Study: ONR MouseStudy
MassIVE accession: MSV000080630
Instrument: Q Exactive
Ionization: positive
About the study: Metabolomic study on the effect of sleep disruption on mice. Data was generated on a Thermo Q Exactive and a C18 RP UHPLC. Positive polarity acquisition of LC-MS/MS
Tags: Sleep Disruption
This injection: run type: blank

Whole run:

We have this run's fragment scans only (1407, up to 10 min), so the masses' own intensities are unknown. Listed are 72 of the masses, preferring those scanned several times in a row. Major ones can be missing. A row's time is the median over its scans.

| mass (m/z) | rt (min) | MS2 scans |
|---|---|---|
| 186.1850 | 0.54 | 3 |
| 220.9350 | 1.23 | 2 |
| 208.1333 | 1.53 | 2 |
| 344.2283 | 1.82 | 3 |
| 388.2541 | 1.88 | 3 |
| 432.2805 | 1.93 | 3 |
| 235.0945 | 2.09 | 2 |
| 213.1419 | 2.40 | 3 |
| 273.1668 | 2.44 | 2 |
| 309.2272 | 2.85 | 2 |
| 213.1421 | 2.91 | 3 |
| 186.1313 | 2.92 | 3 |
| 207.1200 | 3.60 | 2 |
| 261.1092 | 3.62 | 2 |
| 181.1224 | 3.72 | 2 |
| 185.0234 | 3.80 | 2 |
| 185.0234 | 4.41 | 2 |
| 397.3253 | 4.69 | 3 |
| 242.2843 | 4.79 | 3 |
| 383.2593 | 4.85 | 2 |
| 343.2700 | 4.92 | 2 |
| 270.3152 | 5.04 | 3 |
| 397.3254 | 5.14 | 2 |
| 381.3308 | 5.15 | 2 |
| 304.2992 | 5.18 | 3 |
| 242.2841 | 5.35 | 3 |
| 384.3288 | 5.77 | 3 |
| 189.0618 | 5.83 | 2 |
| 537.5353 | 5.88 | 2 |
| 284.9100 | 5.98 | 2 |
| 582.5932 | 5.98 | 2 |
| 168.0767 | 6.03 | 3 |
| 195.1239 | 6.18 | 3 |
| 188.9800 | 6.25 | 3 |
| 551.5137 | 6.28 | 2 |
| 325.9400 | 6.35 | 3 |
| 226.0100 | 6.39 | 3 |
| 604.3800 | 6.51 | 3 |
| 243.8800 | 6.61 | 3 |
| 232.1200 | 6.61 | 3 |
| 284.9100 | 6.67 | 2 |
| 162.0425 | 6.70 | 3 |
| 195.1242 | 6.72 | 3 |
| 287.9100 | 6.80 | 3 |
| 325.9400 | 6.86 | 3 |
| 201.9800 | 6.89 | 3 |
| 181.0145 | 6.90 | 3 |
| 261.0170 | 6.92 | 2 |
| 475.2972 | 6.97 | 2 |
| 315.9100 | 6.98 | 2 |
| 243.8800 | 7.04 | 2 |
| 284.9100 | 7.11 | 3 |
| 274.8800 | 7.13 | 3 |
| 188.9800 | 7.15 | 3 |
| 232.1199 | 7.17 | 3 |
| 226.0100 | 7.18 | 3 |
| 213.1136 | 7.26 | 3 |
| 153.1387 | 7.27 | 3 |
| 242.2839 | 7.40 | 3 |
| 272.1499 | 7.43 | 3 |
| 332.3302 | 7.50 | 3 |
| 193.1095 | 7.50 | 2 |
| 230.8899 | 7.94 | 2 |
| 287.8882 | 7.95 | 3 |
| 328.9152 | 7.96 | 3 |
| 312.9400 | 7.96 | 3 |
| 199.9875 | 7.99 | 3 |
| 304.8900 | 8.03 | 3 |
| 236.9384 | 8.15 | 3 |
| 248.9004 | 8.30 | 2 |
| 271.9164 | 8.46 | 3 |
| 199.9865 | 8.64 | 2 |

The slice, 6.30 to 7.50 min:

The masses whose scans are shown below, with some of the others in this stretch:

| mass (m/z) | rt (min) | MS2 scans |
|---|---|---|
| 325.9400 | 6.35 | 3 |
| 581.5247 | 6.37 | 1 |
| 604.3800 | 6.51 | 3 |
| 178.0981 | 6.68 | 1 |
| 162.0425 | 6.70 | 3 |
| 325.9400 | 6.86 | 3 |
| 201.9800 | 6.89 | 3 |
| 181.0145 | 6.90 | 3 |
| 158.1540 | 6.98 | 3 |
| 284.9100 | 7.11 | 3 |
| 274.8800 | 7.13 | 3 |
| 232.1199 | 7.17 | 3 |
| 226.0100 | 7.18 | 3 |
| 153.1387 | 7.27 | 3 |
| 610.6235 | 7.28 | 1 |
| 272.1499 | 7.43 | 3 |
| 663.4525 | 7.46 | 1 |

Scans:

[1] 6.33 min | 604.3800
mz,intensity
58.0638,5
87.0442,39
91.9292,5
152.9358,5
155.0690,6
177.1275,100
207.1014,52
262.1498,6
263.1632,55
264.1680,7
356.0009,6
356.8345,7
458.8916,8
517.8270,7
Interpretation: Cc1cc(CCC(=O)OCCOCCOCCOC(=O)CCc2cc(C)c(O)c(C(C)(C)C)c2)cc(C(C)(C)C)c1O or a close isomer (C34H50O8, [M+NH4]+). Estimated probability 0.91. Likely class: Benzene and substituted derivatives.
Ranked candidates for C34H50O8 [M+NH4]+: Cc1cc(CCC(=O)OCCOCCOCCOC(=O)CCc2cc(C)c(O)c(C(C)(C)C)c2)cc(C(C)(C)C)c1O, p=0.41 | other, p=0.59
Assigned peaks: 263.1632: C16H23O3+ | 207.1014: C12H15O3+ | 177.1275: C12H17O+ | 87.0442: C4H7O2+

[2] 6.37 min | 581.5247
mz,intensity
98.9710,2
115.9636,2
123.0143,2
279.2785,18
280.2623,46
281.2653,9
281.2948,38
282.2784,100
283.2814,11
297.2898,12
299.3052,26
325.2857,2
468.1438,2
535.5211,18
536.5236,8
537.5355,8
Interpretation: C35H69N2O4+ fits the precursor's mass; [M+H]+ of C35H68N2O4. Structure not assigned.
Assigned peaks: 537.5355: C34H69N2O2+ (loss of CO2) | 535.5211: C34H67N2O2+ (loss of CH2O2) | 299.3052: C18H39N2O+ | 297.2898: C18H37N2O+ | 282.2784: C18H36NO+ | 281.2948: C18H37N2+ | 280.2623: C18H34NO+ | 279.2785: C18H35N2+

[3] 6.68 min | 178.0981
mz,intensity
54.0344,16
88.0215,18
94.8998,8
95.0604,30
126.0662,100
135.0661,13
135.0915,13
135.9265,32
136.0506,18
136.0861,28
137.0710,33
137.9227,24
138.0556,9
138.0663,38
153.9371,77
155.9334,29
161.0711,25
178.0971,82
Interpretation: Composition C9H12N3O+; not identified further. Estimated probability 0.92.
Assigned peaks: 178.0971: C9H12N3O+ precursor | 161.0711: C9H9N2O+ (loss of NH3) | 138.0663: C6H8N3O+ (loss of C3H4) | 137.0710: C7H9N2O+ (loss of C2H3N) | 136.0861: C7H10N3+ (loss of C2H2O) | 136.0506: C6H6N3O+ (loss of C3H6) | 135.0915: C8H11N2+ (loss of HNCO) | 126.0662: C5H8N3O+ (loss of C4H4) | 95.0604: C5H7N2+ (loss of C4H5NO) | 54.0344: C3H4N+

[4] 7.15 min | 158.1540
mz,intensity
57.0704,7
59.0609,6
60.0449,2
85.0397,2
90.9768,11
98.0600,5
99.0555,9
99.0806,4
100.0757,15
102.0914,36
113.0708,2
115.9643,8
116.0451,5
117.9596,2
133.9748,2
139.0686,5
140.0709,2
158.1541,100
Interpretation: Likely formula C9H19NO ([M+H]+, ion C9H20NO+). Estimated probability 0.91.
Assigned peaks: 158.1541: C9H20NO+ precursor | 102.0914: C5H12NO+ (loss of C4H8) | 100.0757: C5H10NO+ (loss of C4H10) | 99.0806: C6H11O+ (loss of C3H9N) | 60.0449: C2H6NO+ (loss of C7H14) | 57.0704: C4H9+

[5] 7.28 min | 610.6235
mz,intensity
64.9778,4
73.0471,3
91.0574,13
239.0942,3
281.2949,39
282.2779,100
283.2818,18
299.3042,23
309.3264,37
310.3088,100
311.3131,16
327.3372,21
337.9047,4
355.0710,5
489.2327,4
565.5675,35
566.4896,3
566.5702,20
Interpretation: Composition C38H80N3O2+; not identified further. Another ion of the same compound would help confirm this. Estimated probability 0.92.
Assigned peaks: 565.5675: C36H73N2O2+ (loss of C2H7N) | 327.3372: C20H43N2O+ | 310.3088: C20H40NO+ | 309.3264: C20H41N2+ | 299.3042: C18H39N2O+ | 282.2779: C18H36NO+ | 281.2949: C18H37N2+

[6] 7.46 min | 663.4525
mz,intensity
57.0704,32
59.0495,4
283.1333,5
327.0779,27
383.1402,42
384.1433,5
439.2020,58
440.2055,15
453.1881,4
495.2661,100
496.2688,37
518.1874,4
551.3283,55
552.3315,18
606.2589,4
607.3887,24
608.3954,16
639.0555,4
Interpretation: C42H63O4P, seen as [M+H]+. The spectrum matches Tris(2,4-di-tert-butylphenyl)phosphate, CC(C)(C)c1ccc(OP(=O)(Oc2ccc(C(C)(C)C)cc2C(C)(C)C)Oc2ccc(C(C)(C)C)cc2C(C)(C)C)c(C(C)(C)C)c1 (MSI level 2). Compound class: Organic acids and derivatives / Organic phosphoric acids and derivatives.
Assigned peaks: 608.3954: C38H57O4P+• | 607.3887: C38H56O4P+ (loss of C4H8) | 551.3283: C34H48O4P+ | 495.2661: C30H40O4P+ | 439.2020: C26H32O4P+ | 383.1402: C22H24O4P+ | 327.0779: C18H16O4P+

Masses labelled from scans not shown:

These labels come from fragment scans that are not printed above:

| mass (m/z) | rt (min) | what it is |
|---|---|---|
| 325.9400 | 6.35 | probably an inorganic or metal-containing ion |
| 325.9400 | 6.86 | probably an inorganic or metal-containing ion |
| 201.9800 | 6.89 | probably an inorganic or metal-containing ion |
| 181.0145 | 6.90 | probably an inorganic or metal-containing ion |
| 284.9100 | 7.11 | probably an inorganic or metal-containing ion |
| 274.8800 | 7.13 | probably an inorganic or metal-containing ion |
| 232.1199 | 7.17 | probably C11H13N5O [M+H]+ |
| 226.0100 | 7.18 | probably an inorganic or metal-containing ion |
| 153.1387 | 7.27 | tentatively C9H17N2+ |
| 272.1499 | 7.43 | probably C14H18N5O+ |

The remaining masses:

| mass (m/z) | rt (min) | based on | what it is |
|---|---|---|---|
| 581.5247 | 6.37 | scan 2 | probably C35H68N2O4 [M+H]+ |
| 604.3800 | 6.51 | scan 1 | Cc1cc(CCC(=O)OCCOCCOCCOC(=O)CCc2cc(C)c(O)c(C(C)(C)C)c2)cc(C(C)(C)C)c1O or an isomer, C34H50O8 [M+NH4]+, usually a lab contaminant |
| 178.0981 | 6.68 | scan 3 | C9H12N3O+ |
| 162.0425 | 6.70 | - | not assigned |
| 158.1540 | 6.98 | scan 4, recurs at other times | probably C9H19NO [M+H]+ (perhaps background, or a peak's tail) |
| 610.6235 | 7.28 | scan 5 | probably C38H80N3O2+ |
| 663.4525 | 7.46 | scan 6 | putatively Tris(2,4-di-tert-butylphenyl)phosphate, C42H63O4P [M+H]+, usually a lab contaminant |